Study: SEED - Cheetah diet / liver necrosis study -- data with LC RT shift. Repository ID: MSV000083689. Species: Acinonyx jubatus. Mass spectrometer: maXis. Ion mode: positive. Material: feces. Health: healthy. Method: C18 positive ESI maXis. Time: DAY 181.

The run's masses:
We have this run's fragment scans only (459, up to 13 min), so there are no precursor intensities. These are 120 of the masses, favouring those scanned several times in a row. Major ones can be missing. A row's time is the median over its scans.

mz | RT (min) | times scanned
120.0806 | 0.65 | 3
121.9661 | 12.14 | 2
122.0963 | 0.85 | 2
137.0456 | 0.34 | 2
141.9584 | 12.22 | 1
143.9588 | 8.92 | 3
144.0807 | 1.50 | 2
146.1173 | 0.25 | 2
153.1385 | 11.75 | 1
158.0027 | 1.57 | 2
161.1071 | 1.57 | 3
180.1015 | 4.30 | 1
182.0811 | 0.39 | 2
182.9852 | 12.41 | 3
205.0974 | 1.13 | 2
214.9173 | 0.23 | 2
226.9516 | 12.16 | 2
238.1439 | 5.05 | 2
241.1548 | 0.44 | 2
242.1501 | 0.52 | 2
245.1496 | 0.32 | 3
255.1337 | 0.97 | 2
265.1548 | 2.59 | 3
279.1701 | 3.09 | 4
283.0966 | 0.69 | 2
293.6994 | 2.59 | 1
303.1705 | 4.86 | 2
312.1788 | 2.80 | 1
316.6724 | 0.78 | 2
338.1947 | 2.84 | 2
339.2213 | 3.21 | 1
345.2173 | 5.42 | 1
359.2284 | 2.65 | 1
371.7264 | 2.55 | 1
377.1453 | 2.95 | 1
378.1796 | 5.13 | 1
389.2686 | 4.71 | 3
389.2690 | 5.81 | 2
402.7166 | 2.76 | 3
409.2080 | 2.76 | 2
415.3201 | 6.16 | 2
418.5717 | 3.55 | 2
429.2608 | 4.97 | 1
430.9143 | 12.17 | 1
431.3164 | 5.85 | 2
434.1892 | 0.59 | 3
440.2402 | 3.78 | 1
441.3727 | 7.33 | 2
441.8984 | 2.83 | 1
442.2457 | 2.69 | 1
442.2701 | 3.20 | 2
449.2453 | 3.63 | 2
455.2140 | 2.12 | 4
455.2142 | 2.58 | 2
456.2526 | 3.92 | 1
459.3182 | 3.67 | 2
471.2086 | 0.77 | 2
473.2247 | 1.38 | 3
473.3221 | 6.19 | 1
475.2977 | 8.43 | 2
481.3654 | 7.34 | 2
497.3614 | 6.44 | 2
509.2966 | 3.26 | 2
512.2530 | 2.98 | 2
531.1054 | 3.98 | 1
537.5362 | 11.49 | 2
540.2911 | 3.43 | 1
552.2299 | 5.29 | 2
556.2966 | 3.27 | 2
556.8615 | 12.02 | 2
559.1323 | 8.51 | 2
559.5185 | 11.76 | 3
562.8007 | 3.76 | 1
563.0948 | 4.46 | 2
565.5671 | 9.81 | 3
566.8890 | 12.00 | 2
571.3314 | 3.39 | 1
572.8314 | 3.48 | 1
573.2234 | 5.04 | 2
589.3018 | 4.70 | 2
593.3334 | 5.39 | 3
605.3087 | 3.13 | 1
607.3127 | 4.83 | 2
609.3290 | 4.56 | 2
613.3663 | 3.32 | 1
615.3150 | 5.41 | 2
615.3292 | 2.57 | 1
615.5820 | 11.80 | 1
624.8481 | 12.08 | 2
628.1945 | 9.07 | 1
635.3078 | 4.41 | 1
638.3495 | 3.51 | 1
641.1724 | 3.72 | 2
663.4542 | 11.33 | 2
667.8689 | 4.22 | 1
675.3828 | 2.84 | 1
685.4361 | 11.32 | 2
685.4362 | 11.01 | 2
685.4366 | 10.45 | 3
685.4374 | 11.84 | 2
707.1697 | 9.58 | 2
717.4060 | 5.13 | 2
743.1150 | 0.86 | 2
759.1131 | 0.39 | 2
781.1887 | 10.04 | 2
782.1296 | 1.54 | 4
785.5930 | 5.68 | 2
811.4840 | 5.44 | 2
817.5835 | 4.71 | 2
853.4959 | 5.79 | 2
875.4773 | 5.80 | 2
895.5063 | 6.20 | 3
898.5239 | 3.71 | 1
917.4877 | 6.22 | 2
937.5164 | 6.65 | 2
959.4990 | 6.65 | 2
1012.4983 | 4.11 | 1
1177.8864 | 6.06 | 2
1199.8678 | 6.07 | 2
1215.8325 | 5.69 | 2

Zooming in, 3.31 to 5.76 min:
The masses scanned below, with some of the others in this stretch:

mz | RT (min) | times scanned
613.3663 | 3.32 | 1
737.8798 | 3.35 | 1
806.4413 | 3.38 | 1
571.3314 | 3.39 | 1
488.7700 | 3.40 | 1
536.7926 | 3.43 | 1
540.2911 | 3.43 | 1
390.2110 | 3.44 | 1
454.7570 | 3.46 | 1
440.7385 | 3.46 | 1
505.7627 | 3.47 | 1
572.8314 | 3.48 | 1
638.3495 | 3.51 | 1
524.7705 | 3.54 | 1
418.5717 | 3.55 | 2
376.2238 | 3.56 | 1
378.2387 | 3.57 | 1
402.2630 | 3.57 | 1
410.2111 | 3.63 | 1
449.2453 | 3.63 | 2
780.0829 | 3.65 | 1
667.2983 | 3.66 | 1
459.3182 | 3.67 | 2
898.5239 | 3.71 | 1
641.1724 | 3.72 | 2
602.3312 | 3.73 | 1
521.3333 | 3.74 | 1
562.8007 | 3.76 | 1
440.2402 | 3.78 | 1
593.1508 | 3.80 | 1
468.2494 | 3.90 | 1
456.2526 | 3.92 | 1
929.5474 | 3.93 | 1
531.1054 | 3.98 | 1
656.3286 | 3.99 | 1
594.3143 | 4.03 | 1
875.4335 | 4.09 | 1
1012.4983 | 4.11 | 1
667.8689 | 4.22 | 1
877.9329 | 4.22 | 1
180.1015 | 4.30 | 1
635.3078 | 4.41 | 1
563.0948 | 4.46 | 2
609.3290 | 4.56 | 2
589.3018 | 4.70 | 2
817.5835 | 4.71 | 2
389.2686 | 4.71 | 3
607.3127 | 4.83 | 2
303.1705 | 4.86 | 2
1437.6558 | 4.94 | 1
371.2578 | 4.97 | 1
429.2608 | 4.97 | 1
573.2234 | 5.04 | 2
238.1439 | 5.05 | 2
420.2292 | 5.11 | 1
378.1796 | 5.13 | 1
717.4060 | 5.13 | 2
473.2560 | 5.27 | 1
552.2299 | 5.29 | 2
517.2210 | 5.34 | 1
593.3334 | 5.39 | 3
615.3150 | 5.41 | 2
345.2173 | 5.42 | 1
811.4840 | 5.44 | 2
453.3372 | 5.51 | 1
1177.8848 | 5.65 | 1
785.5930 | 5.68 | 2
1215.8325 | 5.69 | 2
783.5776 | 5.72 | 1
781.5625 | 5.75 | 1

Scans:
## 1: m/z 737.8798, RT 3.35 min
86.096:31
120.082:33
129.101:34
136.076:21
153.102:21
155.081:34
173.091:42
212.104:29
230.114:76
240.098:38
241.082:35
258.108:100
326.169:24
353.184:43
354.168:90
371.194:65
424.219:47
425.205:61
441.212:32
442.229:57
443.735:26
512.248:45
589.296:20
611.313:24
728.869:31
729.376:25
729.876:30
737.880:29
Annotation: Small ions: 155.081 C7H11N2O2+, 153.102 C8H13N2O+, 136.076 C8H10NO+, 86.096 C5H12N+. Often a marker: 136.076 (tyrosine immonium), 86.096 (leucine or isoleucine immonium); isomers are possible. Formula: undetermined. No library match.

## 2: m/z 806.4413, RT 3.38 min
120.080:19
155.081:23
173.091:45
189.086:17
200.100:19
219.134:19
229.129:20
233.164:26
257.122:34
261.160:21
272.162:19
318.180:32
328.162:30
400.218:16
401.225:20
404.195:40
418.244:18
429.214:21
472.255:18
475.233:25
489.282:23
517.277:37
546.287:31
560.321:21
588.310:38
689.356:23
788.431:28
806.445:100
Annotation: Mass differences fit H2O to 788.431. Small ions: 173.091 C7H13N2O3+, 155.081 C7H11N2O2+. Formula: undetermined. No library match.

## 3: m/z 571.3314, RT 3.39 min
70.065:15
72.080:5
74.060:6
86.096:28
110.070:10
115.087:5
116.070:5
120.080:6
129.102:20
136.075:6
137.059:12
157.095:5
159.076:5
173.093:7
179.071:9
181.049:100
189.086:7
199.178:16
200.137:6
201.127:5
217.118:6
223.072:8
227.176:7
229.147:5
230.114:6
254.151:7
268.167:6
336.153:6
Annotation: Small ions: 159.076 C6H11N2O3+, 136.075 C8H10NO+, 116.070 C5H10NO2+, 86.096 C5H12N+, 74.060 C3H8NO+, 70.065 C4H8N+. Often a marker: 86.096 (leucine or isoleucine immonium), 70.065 (proline immonium); isomers are possible. Formula: undetermined. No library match.

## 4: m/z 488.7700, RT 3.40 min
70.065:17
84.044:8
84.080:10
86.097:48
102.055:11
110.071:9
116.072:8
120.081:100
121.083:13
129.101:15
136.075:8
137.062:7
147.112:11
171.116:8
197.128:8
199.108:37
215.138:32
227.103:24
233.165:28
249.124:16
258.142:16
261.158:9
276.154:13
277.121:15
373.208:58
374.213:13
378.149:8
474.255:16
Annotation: Small ions: 147.112 C6H15N2O2+, 120.081 C8H10N+, 110.071 C5H8N3+, 102.055 C4H8NO2+, 86.097 C5H12N+, 84.044 C4H6NO+, 70.065 C4H8N+. Often a marker: 120.081 (phenylalanine immonium), 86.097 (leucine or isoleucine immonium), 70.065 (proline immonium); isomers are possible. Formula: undetermined. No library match.

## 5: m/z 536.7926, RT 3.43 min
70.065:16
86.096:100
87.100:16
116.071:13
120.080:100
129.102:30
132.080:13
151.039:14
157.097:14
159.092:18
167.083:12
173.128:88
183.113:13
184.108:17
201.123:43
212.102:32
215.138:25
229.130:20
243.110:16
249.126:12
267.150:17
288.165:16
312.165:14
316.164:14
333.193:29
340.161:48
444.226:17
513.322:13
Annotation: Small ions: 173.128 C8H17N2O2+, 159.092 C10H11N2+, 157.097 C7H13N2O2+, 86.096 C5H12N+, 70.065 C4H8N+. Often a marker: 159.092 (tryptophan immonium), 86.096 (leucine or isoleucine immonium), 70.065 (proline immonium); isomers are possible. Formula: undetermined. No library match.

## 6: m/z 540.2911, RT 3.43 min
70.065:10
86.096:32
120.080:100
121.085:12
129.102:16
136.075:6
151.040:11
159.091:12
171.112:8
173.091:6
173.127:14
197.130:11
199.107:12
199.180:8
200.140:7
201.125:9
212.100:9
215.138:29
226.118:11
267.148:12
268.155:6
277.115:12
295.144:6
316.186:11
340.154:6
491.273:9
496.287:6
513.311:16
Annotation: Small ions: 173.091 C7H13N2O3+, 159.091 C10H11N2+, 129.102 C6H13N2O+, 120.080 C8H10N+, 86.096 C5H12N+, 70.065 C4H8N+. Often a marker: 120.080 (phenylalanine immonium), 86.096 (leucine or isoleucine immonium); isomers are possible. Formula: undetermined. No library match.

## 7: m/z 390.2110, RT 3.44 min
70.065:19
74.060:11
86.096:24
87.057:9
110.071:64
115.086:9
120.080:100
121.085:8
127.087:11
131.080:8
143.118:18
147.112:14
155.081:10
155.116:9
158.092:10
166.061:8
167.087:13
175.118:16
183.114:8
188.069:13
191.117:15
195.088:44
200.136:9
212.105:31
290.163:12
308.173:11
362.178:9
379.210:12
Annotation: Small ions: 158.092 C6H12N3O2+, 155.081 C7H11N2O2+, 147.112 C6H15N2O2+, 127.087 C6H11N2O+, 120.080 C8H10N+, 110.071 C5H8N3+, 86.096 C5H12N+, 74.060 C3H8NO+, 70.065 C4H8N+. Often a marker: 120.080 (phenylalanine immonium), 110.071 (histidine immonium), 86.096 (leucine or isoleucine immonium); isomers are possible. Formula: undetermined. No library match.

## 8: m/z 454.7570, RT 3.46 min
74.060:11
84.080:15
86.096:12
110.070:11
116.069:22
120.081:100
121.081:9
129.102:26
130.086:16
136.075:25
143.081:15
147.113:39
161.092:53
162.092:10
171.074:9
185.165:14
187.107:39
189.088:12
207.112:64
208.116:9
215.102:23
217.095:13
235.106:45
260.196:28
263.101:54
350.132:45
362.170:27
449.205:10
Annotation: Small ions: 161.092 C6H13N2O3+, 147.113 C6H15N2O2+, 143.081 C6H11N2O2+, 136.075 C8H10NO+, 130.086 C6H12NO2+, 129.102 C6H13N2O+, 120.081 C8H10N+, 74.060 C3H8NO+. Often a marker: 136.075 (tyrosine immonium), 120.081 (phenylalanine immonium); isomers are possible. Formula: undetermined. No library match.

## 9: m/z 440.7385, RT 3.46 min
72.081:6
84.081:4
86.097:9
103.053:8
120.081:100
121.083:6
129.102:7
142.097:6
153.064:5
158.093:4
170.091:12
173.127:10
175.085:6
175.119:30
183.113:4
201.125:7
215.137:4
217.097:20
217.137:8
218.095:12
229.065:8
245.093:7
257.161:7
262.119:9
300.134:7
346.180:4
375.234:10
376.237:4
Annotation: Small ions: 129.102 C6H13N2O+, 120.081 C8H10N+, 86.097 C5H12N+, 72.081 C4H10N+. Often a marker: 120.081 (phenylalanine immonium); isomers are possible. Formula: undetermined. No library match.

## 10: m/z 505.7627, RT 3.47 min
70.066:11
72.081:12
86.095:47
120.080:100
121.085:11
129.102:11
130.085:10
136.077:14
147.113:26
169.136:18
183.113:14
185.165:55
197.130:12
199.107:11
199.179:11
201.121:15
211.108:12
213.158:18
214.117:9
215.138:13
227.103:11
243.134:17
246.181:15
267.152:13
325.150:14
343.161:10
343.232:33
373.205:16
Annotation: Small ions: 147.113 C6H15N2O2+, 129.102 C6H13N2O+, 120.080 C8H10N+, 72.081 C4H10N+. Often a marker: 120.080 (phenylalanine immonium); isomers are possible. Formula: undetermined. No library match.

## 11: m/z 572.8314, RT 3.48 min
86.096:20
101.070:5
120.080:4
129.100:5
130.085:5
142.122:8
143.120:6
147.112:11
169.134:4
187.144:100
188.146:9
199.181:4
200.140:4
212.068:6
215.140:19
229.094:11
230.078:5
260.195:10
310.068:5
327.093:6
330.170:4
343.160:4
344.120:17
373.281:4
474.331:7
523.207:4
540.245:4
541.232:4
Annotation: Small ions: 142.122 C8H16NO+, 86.096 C5H12N+. Formula: undetermined. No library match.

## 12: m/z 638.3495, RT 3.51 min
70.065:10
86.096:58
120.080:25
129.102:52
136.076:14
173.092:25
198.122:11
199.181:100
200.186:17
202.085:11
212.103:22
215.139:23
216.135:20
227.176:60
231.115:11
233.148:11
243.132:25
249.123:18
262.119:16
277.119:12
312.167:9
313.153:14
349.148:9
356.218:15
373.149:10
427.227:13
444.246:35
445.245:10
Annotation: C29H48N7O9+; most likely C29H47N7O9 as [M+H]+. No structure assigned. This scan alone may not settle the call.
Peak formulas, by exact mass:
70.065 C4H8N+
86.096 C5H12N+
120.080 C8H10N+
129.102 C6H13N2O+
136.076 C8H10NO+
173.092 C7H13N2O3+
198.122 C7H14N6O+•
199.181 C11H23N2O+
202.085 C10H10N4O+•
212.103 C9H14N3O3+
215.139 C10H19N2O3+
243.132 C9H17N5O3+•
249.123 C13H17N2O3+
262.119 C13H16N3O3+
312.167 C13H22N5O4+
349.148 C15H25O9+
373.149 C17H25O9+
445.245 C23H33N4O5+
Ranked candidates for C29H47N7O9 [M+H]+:
CCC(C)C(NC(=O)C1CCCN1C(=O)CNC(=O)C(NC(=O)C1CCCN1C(=O)C1CCCN1C(=O)CN)C(C)O)C(=O)O (in silico): 6%
CC(C)CC(NC(=O)C1CCCN1C(=O)CNC(=O)C(NC(=O)C1CCCN1C(=O)C1CCCN1C(=O)CN)C(C)O)C(=O)O (in silico): 4%
none of these: 90%

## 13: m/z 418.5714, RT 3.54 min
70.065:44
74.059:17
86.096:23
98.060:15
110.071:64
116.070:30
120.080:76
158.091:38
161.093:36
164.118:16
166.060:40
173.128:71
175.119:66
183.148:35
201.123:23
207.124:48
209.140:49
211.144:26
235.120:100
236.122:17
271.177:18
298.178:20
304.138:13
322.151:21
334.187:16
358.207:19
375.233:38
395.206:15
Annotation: Small ions: 164.118 C9H14N3+, 161.093 C6H13N2O3+, 120.080 C8H10N+, 116.070 C5H10NO2+, 110.071 C5H8N3+, 98.060 C5H8NO+, 86.096 C5H12N+, 70.065 C4H8N+. Often a marker: 120.080 (phenylalanine immonium), 110.071 (histidine immonium), 86.096 (leucine or isoleucine immonium); isomers are possible. Formula: undetermined. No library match.

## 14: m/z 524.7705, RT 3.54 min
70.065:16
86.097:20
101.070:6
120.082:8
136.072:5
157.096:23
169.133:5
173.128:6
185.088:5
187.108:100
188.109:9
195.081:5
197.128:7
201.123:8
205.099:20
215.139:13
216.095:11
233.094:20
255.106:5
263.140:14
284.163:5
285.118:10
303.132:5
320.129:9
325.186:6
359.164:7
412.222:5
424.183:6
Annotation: Small ions: 173.128 C8H17N2O2+, 86.097 C5H12N+, 70.065 C4H8N+. Often a marker: 86.097 (leucine or isoleucine immonium), 70.065 (proline immonium); isomers are possible. Formula: undetermined. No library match.

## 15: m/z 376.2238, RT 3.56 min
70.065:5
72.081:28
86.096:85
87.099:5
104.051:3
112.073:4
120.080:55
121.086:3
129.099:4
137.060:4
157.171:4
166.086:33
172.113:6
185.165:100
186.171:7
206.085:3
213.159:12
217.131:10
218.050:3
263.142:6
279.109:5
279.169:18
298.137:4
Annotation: Tentative composition C20H30N3O4+.
Peak formulas, by exact mass:
70.065 C4H8N+
72.081 C4H10N+
86.096 C5H12N+
120.080 C8H10N+
137.060 C8H9O2+
166.086 C9H12NO2+
185.165 C10H21N2O+
213.159 C11H21N2O2+

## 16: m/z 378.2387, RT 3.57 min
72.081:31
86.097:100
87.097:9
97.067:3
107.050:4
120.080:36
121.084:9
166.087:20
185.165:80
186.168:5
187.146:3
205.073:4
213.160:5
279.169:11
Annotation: C20H32N3O4+; most likely C20H31N3O4 as [M+H]+. No structure assigned.
Peak formulas, by exact mass:
72.081 C4H10N+
86.097 C5H12N+
120.080 C8H10N+
185.165 C10H21N2O+
213.160 C11H21N2O2+
Ranked candidates for C20H31N3O4 [M+H]+:
Val-Leu-Phe, CC(C)CC(NC(=O)C(N)C(C)C)C(=O)NC(Cc1ccccc1)C(=O)O: 19%
Val-Ile-Phe, CCC(C)C(NC(=O)C(N)C(C)C)C(=O)NC(Cc1ccccc1)C(=O)O: 8%
none of these: 73%

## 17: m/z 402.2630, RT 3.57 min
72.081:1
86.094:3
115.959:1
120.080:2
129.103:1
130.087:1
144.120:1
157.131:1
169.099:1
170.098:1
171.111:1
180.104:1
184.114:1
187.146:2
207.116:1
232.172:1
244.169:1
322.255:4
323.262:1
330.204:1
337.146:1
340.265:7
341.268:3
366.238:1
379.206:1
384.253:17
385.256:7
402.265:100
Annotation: Tentative composition C24H36NO4+. This scan alone may not settle the call.

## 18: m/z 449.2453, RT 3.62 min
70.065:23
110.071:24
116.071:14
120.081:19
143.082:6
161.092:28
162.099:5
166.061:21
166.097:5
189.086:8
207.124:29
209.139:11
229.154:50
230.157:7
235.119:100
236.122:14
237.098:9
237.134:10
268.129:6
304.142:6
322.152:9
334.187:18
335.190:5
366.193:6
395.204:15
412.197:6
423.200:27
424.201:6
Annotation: Likely magnesium adduct ion: MgC17H37N4O8+.

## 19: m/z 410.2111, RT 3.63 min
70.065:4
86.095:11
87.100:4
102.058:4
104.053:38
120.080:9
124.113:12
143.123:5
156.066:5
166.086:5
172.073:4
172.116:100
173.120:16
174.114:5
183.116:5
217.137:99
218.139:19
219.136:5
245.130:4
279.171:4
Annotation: C20H32N3O4S+; most likely C20H31N3O4S as [M+H]+. No structure assigned. Class: Polypeptides.
Peak formulas, by exact mass:
70.065 C4H8N+
86.095 C5H12N+
104.053 C4H10NS+
156.066 C7H10NO3+
166.086 C9H12NO2+
172.116 C9H18NS+
183.116 C14H15+
217.137 C10H21N2OS+
279.171 C15H23N2O3+

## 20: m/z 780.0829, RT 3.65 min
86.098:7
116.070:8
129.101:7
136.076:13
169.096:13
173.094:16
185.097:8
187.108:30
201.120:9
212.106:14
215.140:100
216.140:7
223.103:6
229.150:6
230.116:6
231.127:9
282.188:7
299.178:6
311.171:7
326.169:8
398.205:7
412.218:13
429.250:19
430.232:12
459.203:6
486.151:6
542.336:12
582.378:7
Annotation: Formula: undetermined. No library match.

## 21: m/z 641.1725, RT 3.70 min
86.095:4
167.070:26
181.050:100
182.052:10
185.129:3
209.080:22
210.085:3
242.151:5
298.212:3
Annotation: Tentative composition C28H33O17+.
Peak formulas, by exact mass:
167.070 C9H11O3+
181.050 C9H9O4+
209.080 C11H13O4+

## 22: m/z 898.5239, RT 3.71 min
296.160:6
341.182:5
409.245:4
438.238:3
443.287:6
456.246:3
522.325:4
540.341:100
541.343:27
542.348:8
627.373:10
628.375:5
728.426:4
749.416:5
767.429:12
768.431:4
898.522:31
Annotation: Tentative composition C41H72N9O13+.
Peak formulas, by exact mass:
296.160 C14H22N3O4+
898.522 C41H72N9O13+ (precursor)

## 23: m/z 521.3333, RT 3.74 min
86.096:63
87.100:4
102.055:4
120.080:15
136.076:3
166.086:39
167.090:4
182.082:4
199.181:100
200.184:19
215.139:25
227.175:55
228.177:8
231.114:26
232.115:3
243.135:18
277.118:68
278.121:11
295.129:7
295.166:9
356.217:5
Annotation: C27H45N4O6+; most likely C27H44N4O6 as [M+H]+. No structure assigned. This scan alone may not settle the call.
Peak formulas, by exact mass:
86.096 C5H12N+
120.080 C8H10N+
166.086 C9H12NO2+
199.181 C11H23N2O+
215.139 C10H19N2O3+
227.175 C12H23N2O2+
231.114 C13H15N2O2+
243.135 C11H19N2O4+
277.118 C14H17N2O4+
295.129 C14H19N2O5+
295.166 C15H23N2O4+
356.217 C17H30N3O5+

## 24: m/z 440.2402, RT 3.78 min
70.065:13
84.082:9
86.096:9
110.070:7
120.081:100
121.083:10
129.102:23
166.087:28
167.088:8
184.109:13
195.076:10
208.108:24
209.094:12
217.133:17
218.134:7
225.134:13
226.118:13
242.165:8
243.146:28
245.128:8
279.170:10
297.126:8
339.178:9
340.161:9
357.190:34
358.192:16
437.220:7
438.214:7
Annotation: Small ions: 120.081 C8H10N+, 70.065 C4H8N+. Often a marker: 120.081 (phenylalanine immonium); isomers are possible. Formula: undetermined. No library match.

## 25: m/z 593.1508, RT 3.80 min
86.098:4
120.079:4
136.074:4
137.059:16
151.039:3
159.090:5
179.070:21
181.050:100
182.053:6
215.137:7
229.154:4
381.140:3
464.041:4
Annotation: Tentative composition C27H29O15+. This scan alone may not settle the call.
Peak formulas, by exact mass:
137.059 C8H9O2+
179.070 C10H11O3+
181.050 C9H9O4+

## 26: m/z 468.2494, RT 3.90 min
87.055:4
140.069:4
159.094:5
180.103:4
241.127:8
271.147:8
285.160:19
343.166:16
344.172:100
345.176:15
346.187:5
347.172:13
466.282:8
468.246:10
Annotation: Tentative composition C26H34N3O5+. Possibly formed in the source.
Peak formulas, by exact mass:
87.055 C3H7N2O+
180.103 C10H14NO2+
285.160 C17H21N2O2+
343.166 C19H23N2O4+
344.172 C19H24N2O4+•
347.172 C19H25NO5+•
468.246 C26H34N3O5+ (precursor)

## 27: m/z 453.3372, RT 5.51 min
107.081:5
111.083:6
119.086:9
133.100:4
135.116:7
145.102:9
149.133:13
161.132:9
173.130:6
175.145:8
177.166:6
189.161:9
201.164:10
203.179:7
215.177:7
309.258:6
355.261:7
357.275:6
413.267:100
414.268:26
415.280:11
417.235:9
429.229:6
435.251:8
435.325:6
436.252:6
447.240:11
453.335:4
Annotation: Tentative composition C30H45O3+. Much of the strong signal is not assigned to this ion.

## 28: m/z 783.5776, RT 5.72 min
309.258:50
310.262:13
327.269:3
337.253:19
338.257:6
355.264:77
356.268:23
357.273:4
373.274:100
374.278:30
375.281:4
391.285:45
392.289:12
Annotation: Tentatively CC(CCC(=O)O)C1CCC2C3C(O)CC4CC(OC(=O)CCC(C)C5CCC6C7C(O)CC8CC(O)CCC8(C)C7CC(O)C56C)CCC4(C)C3CCC12C or a related isomer (C48H78O8, [M+H]+). This scan alone may not settle the call.
Peak formulas, by exact mass:
309.258 C23H33+
337.253 C24H33O+
355.264 C24H35O2+
373.274 C24H37O3+
391.285 C24H39O4+
Ranked candidates for C48H78O8 [M+H]+:
CC(CCC(=O)O)C1CCC2C3C(O)CC4CC(OC(=O)CCC(C)C5CCC6C7C(O)CC8CC(O)CCC8(C)C7CC(O)C56C)CCC4(C)C3CCC12C: 27%
CC(CCC(=O)OC1CCC2(C)C(C1)CC(O)C1C2CC(O)C2(C)C(C(C)CCC(=O)O)CCC12)C1CCC2C3CCC4CC(O)CCC4(C)C3CC(O)C12C: 7%
CC(CCC(=O)OC1CCC2(C)C(C1)CC(O)C1C2CC(O)C2(C)C(C(C)CCC(=O)O)CCC12)C1CCC2C3C(O)CC4CC(O)CCC4(C)C3CCC12C: 5%
none of these: 61%

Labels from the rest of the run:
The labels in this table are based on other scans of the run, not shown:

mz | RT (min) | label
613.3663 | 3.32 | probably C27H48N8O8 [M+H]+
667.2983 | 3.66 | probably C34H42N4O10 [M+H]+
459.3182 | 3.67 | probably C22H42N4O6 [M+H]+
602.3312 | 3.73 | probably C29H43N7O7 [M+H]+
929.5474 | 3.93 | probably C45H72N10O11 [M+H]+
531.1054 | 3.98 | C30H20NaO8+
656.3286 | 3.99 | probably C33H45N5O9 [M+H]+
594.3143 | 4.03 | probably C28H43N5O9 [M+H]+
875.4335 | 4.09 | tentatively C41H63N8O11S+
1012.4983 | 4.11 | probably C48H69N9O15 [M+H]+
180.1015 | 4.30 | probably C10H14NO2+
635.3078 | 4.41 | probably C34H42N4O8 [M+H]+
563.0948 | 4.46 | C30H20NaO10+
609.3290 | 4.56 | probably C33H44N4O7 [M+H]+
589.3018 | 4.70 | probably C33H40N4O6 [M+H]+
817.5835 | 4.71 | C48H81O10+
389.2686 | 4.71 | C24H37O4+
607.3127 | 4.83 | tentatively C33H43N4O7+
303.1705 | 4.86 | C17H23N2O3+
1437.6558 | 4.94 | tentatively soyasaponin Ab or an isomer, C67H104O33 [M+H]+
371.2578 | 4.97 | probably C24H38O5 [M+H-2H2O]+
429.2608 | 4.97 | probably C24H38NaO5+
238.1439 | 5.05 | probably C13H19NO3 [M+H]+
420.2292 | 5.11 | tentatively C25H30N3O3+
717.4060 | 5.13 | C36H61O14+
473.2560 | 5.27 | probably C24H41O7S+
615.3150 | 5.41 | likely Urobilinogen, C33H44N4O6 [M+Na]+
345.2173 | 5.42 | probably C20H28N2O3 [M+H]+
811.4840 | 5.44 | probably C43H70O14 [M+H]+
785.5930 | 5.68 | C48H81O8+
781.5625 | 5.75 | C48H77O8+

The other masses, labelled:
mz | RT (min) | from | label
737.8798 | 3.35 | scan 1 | unknown
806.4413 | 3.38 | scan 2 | unknown
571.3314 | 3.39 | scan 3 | unknown
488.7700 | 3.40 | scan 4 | unknown
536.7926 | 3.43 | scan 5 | unknown
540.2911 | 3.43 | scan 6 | unknown
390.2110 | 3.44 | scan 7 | unknown
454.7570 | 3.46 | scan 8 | unknown
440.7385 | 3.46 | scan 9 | unknown
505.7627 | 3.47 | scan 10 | unknown
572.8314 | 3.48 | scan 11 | unknown
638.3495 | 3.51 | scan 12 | probably C29H47N7O9 [M+H]+
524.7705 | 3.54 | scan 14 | unknown
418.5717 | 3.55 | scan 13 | unknown
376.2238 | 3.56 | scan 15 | tentatively C20H30N3O4+
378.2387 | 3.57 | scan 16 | probably C20H31N3O4 [M+H]+
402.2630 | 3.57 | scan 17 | tentatively C24H36NO4+
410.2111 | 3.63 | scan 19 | probably C20H31N3O4S [M+H]+
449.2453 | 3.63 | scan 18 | probably a magnesium adduct ion
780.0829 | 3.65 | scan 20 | unknown
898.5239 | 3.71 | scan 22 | tentatively C41H72N9O13+
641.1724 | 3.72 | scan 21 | tentatively C28H33O17+
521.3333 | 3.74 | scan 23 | probably C27H44N4O6 [M+H]+
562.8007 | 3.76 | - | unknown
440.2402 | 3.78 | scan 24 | unknown
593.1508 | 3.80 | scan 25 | tentatively C27H29O15+
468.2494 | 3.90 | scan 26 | tentatively C26H34N3O5+
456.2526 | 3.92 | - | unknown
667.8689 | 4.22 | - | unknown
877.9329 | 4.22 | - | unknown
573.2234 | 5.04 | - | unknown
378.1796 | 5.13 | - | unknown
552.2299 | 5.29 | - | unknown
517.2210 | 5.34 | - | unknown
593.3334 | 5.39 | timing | probably [M+H]+ of the molecule that gives 615.3150 (likely Urobilinogen)
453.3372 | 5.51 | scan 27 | tentatively C30H45O3+ (the spectrum may be mixed)
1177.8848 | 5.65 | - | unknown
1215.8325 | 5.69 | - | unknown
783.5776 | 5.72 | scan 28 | tentatively CC(CCC(=O)O)C1CCC2C3C(O)CC4CC(OC(=O)CCC(C)C5CCC6C7C(O)CC8CC(O)CCC8(C)C7CC(O)C56C)CCC4(C)C3CCC12C or an isomer, C48H78O8 [M+H]+

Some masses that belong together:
- At 5.41 min, 2 masses probably come from one molecule, likely Urobilinogen (C33H44N4O6): 615.3150 [M+Na]+ and 593.3334 [M+H]+.